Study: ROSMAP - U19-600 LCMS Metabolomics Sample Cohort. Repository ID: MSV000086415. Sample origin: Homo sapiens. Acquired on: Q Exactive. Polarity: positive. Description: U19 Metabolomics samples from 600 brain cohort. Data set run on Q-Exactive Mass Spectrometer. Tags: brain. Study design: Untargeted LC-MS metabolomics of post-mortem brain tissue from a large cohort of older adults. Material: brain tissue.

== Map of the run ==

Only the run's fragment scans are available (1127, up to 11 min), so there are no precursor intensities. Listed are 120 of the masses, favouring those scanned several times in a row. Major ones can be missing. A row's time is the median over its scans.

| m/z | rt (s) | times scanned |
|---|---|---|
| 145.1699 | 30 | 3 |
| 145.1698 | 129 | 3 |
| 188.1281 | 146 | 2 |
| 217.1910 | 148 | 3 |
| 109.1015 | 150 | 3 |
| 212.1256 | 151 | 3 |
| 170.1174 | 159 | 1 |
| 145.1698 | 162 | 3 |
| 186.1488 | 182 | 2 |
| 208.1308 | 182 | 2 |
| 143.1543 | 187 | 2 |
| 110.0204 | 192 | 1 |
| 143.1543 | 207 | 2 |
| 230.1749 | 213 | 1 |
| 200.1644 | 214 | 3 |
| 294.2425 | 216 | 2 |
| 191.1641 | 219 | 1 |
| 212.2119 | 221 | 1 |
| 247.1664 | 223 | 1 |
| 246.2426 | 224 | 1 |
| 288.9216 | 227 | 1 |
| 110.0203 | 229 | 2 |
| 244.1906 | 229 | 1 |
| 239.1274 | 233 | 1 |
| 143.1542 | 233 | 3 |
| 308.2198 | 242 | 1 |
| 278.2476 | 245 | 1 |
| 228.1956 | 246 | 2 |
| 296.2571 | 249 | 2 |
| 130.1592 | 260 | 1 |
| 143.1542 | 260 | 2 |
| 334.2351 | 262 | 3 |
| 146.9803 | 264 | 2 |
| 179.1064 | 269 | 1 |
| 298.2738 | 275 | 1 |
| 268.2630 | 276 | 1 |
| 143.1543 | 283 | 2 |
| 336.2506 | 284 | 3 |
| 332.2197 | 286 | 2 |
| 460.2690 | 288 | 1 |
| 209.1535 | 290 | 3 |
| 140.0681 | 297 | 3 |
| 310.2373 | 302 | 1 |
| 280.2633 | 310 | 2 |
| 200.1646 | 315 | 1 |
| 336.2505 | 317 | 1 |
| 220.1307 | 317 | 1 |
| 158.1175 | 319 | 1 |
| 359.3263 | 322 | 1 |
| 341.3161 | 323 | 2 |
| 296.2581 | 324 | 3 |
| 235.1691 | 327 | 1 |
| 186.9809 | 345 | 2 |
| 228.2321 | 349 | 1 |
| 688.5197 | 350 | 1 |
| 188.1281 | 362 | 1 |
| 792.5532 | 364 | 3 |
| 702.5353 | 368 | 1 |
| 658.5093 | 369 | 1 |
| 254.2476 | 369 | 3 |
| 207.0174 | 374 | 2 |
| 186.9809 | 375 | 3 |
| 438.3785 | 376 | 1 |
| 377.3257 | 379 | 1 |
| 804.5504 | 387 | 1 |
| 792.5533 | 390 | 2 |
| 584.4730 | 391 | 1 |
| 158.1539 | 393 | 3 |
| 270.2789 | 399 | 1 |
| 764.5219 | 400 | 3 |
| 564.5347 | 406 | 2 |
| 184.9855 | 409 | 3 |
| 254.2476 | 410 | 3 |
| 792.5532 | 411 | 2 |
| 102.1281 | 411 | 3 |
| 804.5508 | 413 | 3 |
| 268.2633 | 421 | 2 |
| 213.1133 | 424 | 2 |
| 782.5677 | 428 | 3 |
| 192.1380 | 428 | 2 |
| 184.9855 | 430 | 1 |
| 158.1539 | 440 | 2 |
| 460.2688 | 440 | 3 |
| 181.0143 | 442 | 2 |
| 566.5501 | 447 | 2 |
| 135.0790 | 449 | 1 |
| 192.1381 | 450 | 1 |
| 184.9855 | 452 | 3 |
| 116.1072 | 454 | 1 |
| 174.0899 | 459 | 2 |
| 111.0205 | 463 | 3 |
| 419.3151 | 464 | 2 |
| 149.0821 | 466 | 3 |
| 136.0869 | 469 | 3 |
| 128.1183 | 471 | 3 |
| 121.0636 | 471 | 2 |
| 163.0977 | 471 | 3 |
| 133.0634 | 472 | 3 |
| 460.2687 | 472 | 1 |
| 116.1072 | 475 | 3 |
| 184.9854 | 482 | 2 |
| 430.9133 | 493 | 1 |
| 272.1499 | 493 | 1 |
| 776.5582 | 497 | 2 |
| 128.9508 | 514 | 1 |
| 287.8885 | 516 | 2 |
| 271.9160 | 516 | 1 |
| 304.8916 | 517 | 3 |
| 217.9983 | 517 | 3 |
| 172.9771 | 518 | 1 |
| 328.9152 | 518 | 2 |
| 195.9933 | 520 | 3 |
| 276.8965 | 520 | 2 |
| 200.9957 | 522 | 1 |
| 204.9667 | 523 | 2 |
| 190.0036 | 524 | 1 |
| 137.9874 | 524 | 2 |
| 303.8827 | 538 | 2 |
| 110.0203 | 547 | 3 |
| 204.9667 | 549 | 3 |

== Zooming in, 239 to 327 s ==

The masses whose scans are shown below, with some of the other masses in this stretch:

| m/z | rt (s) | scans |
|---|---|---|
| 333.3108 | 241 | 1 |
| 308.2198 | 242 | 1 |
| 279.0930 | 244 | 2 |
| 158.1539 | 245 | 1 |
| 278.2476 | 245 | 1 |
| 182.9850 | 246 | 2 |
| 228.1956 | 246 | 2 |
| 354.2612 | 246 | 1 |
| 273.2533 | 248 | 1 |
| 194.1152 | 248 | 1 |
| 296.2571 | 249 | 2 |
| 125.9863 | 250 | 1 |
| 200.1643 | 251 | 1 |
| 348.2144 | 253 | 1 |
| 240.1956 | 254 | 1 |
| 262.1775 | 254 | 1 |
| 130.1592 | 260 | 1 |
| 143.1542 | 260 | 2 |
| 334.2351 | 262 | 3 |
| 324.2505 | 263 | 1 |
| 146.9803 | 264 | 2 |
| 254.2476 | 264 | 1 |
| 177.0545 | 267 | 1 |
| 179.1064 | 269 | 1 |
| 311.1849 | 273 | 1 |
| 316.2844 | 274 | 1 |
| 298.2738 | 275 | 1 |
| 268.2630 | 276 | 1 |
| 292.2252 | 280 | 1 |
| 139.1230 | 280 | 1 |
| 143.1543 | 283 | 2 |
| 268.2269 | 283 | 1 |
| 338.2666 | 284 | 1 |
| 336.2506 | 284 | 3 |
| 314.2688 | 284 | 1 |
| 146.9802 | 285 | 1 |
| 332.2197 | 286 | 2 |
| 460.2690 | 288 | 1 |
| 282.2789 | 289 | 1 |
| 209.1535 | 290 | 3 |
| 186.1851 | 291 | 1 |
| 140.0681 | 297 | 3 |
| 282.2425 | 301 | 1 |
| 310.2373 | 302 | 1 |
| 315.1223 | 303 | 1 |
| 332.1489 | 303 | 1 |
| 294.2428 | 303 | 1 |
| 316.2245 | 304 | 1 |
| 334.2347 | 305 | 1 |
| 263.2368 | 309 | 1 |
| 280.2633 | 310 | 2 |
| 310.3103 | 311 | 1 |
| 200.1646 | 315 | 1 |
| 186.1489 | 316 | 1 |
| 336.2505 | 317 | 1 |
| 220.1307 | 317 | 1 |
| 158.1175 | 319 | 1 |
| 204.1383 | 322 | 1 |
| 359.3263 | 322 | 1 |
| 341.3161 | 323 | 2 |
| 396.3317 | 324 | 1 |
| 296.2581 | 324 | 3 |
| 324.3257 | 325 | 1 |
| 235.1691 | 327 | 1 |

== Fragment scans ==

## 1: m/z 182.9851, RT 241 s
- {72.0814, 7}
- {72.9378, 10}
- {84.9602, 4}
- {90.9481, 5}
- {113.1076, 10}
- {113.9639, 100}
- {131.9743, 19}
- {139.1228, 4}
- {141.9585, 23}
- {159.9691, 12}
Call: Reads as inorganic or metal-containing ion. (p = 0.80)

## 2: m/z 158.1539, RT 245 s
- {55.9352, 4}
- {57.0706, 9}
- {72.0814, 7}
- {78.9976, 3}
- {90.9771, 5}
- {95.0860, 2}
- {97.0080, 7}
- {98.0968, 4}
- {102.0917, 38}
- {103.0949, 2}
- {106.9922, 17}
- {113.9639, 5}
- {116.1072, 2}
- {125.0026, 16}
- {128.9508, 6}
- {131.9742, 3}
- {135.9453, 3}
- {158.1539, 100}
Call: Ion formula C9H20NO+; adduct and structure open.

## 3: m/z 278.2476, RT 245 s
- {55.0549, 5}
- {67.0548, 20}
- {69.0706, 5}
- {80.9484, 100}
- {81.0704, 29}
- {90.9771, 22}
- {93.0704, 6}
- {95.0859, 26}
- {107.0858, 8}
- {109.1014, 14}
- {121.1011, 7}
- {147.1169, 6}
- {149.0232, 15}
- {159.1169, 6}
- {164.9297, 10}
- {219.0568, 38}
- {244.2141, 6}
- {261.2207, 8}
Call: Best ion formula, uncertain: C18H32NO+. Much of the strong signal is not assigned to this ion.

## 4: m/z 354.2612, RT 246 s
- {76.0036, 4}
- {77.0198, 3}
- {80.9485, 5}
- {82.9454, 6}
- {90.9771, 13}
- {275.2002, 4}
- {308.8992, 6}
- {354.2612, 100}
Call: Best ion formula, uncertain: C18H37NNaO4+. Another ion of the same compound would help confirm this.

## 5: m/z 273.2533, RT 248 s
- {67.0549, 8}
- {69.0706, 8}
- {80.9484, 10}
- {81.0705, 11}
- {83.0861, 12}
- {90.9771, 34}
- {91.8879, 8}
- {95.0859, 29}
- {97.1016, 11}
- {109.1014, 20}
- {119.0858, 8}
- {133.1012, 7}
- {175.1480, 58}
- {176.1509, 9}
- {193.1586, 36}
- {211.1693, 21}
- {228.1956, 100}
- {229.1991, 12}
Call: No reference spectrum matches. Candidate ion formulas, none certain: C15H33N2O2+ 0.20. Losses from the precursor: C2H7N to 228.1956. Low-mass fragments fit 97.1016 C7H13+, 83.0861 C6H11+, 69.0706 C5H9+, 67.0549 C5H7+.

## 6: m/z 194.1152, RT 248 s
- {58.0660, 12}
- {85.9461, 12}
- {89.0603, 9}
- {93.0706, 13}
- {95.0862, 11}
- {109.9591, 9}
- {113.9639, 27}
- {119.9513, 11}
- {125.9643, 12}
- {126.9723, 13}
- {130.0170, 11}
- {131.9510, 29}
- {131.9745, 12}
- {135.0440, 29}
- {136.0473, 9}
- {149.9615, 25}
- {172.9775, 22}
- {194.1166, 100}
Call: Reads as inorganic or metal-containing ion. This scan alone may not settle the call. (p = 0.78)

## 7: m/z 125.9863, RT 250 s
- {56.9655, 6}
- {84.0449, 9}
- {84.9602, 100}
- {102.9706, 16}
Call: Likely calcium adduct ion: CaC3H4NO2+. (p = 0.65)

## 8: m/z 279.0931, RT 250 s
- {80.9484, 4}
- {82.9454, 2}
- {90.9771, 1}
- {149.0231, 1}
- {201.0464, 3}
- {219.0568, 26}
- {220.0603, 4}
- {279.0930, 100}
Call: Best ion formula, uncertain: C18H16OP+.

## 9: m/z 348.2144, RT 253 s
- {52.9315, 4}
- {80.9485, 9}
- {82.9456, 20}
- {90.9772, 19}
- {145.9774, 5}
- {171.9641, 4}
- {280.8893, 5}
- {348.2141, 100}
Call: Best ion formula, uncertain: C18H31NNaO4+. This scan alone may not settle the call.

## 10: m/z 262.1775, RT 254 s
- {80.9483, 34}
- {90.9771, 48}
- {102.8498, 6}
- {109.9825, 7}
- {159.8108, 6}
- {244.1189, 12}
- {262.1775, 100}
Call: Reads as inorganic or metal-containing ion. This scan alone may not settle the call. (p = 0.78)

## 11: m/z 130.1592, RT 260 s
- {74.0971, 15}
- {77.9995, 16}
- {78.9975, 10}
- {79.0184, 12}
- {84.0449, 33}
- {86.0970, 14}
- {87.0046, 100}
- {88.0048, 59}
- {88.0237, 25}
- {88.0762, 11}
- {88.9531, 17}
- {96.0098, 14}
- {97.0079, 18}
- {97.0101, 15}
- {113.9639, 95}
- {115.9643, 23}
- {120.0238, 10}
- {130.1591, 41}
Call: Best ion formula, uncertain: C8H20N+. This scan alone may not settle the call. Much of the strong signal is not assigned to this ion.

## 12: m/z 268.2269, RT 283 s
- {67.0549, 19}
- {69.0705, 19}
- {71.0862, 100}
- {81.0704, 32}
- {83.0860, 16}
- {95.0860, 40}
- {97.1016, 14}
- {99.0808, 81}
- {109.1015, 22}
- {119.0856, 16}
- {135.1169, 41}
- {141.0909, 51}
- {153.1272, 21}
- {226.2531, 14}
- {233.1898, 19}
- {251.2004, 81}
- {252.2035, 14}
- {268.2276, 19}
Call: Ion formula C16H30NO2+; adduct and structure open. (p = 0.96)

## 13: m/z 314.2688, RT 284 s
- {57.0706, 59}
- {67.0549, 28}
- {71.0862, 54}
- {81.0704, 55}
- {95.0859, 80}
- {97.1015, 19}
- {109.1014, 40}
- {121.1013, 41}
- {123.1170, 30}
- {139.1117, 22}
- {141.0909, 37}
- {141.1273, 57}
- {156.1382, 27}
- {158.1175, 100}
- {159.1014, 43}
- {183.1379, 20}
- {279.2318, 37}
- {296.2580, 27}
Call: Ion formula C18H36NO3+; adduct and structure open. (p = 1.00)

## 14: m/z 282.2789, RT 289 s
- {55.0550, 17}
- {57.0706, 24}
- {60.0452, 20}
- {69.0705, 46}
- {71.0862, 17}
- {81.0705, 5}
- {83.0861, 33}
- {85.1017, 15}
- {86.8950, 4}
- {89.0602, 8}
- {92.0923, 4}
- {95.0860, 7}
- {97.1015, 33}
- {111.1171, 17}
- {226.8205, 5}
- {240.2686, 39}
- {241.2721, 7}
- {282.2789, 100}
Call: Ion formula C18H36NO+; adduct and structure open. (p = 1.00).
Possible structures (probability): N-[(E)-hexadec-2-enyl]acetamide, CCCCCCCCCCCCCC=CCNC(C)=O as [M+H]+, p=0.27; N-[(2S,3R)-3-hydroxyhexadecan-2-yl]acetamide, CCCCCCCCCCCCCC(O)C(C)NC(C)=O as [M+H-H2O]+, p=0.08; not listed, p=0.65

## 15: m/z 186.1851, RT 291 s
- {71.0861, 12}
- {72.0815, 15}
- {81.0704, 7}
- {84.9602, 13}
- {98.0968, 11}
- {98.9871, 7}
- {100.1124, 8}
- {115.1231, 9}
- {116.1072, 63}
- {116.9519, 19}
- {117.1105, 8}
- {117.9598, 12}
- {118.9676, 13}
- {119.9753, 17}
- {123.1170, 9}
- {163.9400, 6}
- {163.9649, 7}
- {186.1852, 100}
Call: Fragments: 116.1072 C6H14NO+, 98.0968 C6H12N+, 72.0815 C4H10N+, 71.0861 C5H11+. Ion formula C11H24NO+; adduct and structure open. (p = 0.96)

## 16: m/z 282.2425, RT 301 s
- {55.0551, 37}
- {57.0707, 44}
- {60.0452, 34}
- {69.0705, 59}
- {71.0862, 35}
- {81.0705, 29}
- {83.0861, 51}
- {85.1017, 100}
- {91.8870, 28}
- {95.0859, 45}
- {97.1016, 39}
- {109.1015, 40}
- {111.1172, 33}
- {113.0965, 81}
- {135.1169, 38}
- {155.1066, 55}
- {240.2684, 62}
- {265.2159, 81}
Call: Ion formula C17H32NO2+; adduct and structure open. (p = 0.97)

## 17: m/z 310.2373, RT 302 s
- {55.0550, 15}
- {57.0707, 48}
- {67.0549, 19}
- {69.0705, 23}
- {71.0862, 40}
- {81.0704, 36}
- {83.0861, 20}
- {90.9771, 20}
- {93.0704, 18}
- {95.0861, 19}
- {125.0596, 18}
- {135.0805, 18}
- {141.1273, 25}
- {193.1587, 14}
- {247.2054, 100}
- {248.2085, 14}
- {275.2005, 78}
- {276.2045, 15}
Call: Ion formula C18H32NO3+; adduct and structure open. (p = 0.99)

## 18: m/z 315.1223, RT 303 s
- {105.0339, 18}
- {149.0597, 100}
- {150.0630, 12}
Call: Likely Diethylene glycol dibenzoate, O=C(OCCOCCOC(=O)c1ccccc1)c1ccccc1 (C18H18O5, [M+H]+). (p = 0.84).
Possible structures for C18H18O5 [M+H]+ (probability): Diethylene glycol dibenzoate, O=C(OCCOCCOC(=O)c1ccccc1)c1ccccc1, p=0.84; not listed, p=0.16

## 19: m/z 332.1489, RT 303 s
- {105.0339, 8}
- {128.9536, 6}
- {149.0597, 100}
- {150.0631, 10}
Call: Appears at about the same time as scan 18, and the two masses fit one molecule, C18H18O5, as [M+H]+ there and [M+NH4]+ here. Assigned product ions: 149.0597 C9H9O2+, 105.0339 C7H5O+. [M+NH4]+ of C18H18O5: Diethylene glycol dibenzoate, O=C(OCCOCCOC(=O)c1ccccc1)c1ccccc1. (p = 0.97). Class: Benzene and substituted derivatives.
Possible structures for C18H18O5 [M+NH4]+ (probability): Diethylene glycol dibenzoate, O=C(OCCOCCOC(=O)c1ccccc1)c1ccccc1, p=0.97; not listed, p=0.03

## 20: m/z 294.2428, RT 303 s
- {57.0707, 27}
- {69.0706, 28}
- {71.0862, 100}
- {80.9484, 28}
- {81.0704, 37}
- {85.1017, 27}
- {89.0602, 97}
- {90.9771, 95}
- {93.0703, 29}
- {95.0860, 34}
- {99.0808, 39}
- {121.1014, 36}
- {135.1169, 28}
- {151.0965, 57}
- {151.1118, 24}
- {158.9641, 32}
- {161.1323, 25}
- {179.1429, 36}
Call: Ion formula C18H32NO2+; adduct and structure open. (p = 1.00)

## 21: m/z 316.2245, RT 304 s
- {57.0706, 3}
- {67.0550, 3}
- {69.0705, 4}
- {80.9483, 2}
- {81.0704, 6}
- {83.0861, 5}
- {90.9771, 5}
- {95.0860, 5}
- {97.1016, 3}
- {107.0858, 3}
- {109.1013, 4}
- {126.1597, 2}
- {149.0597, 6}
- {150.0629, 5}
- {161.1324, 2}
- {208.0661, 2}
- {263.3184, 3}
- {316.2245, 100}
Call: Ion formula C18H31NNaO2+; adduct and structure open. Another ion of the same compound would help confirm this. (p = 0.98)

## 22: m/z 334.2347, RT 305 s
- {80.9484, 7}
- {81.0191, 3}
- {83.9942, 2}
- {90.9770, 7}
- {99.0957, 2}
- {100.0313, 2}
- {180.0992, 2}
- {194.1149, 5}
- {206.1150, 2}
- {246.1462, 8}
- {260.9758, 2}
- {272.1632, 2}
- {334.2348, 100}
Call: Ion formula C18H33NNaO3+; adduct and structure open. Another ion of the same compound would help confirm this. (p = 0.96)

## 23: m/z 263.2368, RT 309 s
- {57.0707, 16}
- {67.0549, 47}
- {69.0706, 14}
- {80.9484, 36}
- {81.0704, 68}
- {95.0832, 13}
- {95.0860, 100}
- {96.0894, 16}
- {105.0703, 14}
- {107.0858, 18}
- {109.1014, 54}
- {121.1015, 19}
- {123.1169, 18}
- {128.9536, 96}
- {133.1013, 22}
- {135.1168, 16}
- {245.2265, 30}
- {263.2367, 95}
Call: Peaks explained: 245.2265 C18H29+, 133.1013 C10H13+, 109.1014 C8H13+, 95.0860 C7H11+, 81.0704 C6H9+, 67.0549 C5H7+. Ion formula C18H31O+; adduct and structure open. (p = 1.00)

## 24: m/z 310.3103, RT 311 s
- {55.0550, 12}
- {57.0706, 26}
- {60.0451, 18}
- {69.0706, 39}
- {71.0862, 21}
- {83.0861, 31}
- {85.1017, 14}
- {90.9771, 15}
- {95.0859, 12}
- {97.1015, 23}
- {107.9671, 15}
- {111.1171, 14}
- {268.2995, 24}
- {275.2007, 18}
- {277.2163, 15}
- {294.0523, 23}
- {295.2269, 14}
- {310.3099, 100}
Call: Peaks explained: 268.2995 C18H38N+, 97.1015 C7H13+, 83.0861 C6H11+, 71.0862 C5H11+, 69.0706 C5H9+, 57.0706 C4H9+. Best ion formula, uncertain: C20H40NO+. (p = 0.83)

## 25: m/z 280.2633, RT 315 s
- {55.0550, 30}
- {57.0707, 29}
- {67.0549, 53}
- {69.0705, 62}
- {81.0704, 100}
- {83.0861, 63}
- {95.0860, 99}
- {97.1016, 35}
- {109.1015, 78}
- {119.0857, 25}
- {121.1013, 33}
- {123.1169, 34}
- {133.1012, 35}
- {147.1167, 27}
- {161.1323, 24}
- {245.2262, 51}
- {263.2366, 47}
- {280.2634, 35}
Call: Assigned ions: 109.1015 C8H13+, 95.0860 C7H11+, 83.0861 C6H11+, 81.0704 C6H9+, 69.0705 C5H9+, 67.0549 C5H7+. Tentatively the lipid FA 18:2 amide (C18H33NO, [M+H]+). (p = 0.66)

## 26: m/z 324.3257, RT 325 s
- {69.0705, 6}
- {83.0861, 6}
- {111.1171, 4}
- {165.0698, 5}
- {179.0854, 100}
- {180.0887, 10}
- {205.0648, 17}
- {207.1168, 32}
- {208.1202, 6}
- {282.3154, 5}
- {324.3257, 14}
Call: Best ion formula, uncertain: C21H42NO+. This scan alone may not settle the call. Much of the strong signal is not assigned to this ion.

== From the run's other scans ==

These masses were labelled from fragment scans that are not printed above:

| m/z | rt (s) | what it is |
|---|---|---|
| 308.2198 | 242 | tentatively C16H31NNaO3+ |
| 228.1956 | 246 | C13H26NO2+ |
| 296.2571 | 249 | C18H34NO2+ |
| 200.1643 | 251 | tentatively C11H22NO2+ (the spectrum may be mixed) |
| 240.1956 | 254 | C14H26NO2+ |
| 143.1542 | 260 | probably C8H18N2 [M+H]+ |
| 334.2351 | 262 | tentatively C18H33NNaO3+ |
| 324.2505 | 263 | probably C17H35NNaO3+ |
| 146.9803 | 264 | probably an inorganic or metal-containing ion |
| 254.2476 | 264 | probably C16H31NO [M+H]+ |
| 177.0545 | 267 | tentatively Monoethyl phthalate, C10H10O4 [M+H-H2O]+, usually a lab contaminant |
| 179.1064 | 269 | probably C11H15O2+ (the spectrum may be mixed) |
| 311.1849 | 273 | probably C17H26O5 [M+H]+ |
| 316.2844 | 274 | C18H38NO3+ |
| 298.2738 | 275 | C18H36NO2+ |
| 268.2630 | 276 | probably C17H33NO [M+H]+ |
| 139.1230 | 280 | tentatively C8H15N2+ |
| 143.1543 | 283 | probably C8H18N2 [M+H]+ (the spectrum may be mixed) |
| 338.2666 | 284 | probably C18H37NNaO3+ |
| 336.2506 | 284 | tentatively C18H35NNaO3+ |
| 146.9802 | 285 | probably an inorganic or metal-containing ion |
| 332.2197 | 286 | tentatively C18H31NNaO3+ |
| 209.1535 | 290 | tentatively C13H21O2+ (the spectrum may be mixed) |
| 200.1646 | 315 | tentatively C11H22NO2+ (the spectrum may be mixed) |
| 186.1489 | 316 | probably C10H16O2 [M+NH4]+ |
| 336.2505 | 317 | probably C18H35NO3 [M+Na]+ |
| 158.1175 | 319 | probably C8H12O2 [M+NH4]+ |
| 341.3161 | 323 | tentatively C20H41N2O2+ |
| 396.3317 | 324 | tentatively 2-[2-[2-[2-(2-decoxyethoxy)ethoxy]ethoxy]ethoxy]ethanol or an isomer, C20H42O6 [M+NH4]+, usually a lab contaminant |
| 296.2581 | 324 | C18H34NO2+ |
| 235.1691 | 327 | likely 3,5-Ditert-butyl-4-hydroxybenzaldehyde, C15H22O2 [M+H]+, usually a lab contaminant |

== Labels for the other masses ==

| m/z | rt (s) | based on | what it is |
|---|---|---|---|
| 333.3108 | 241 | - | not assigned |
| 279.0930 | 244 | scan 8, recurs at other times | tentatively C18H16OP+ (perhaps background, or a peak's tail) |
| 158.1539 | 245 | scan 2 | probably C9H20NO+ |
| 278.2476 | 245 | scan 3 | tentatively C18H32NO+ (the spectrum may be mixed) |
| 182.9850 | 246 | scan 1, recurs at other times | probably an inorganic or metal-containing ion (perhaps background, or a peak's tail) |
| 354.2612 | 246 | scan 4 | tentatively C18H37NNaO4+ |
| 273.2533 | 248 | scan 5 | not assigned |
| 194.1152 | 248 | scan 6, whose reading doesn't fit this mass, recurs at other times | not assigned (perhaps background, or a peak's tail) |
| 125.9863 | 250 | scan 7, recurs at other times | probably a calcium adduct ion (perhaps background, or a peak's tail) |
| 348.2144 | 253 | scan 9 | tentatively C18H31NNaO4+ |
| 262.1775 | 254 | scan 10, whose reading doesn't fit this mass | not assigned |
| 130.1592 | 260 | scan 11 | tentatively C8H20N+ (the spectrum may be mixed) |
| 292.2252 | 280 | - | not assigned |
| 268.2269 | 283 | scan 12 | C16H30NO2+ |
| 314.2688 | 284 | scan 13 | C18H36NO3+ |
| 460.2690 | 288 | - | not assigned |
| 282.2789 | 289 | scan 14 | C18H36NO+ |
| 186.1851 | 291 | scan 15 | C11H24NO+ |
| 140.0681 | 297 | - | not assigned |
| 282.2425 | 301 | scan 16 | C17H32NO2+ |
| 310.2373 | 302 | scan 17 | C18H32NO3+ |
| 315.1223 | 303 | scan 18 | likely Diethylene glycol dibenzoate, C18H18O5 [M+H]+, usually a lab contaminant |
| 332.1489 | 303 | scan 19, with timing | probably [M+NH4]+ of the molecule that gives 315.1223 (likely Diethylene glycol dibenzoate), usually a lab contaminant |
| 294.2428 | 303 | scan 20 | C18H32NO2+ |
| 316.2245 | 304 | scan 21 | probably C18H31NNaO2+ |
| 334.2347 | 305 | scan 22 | probably C18H33NNaO3+ |
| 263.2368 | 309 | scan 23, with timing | probably [M+H-NH3]+ of the molecule that gives 280.2633 (tentatively FA 18:2 amide) |
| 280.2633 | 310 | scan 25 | tentatively FA 18:2 amide, C18H33NO [M+H]+ |
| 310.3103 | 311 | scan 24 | tentatively C20H40NO+ |
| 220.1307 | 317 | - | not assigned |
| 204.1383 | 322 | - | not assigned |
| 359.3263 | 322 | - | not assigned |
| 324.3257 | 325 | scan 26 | tentatively C21H42NO+ (the spectrum may be mixed) |

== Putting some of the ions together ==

- At 303 s, 2 masses probably come from one molecule, likely Diethylene glycol dibenzoate (C18H18O5), usually a lab contaminant: 315.1223 [M+H]+ and 332.1489 [M+NH4]+.
- At 310 s, 2 masses probably come from one molecule, tentatively FA 18:2 amide (C18H33NO): 280.2633 [M+H]+ and 263.2368 [M+H-NH3]+.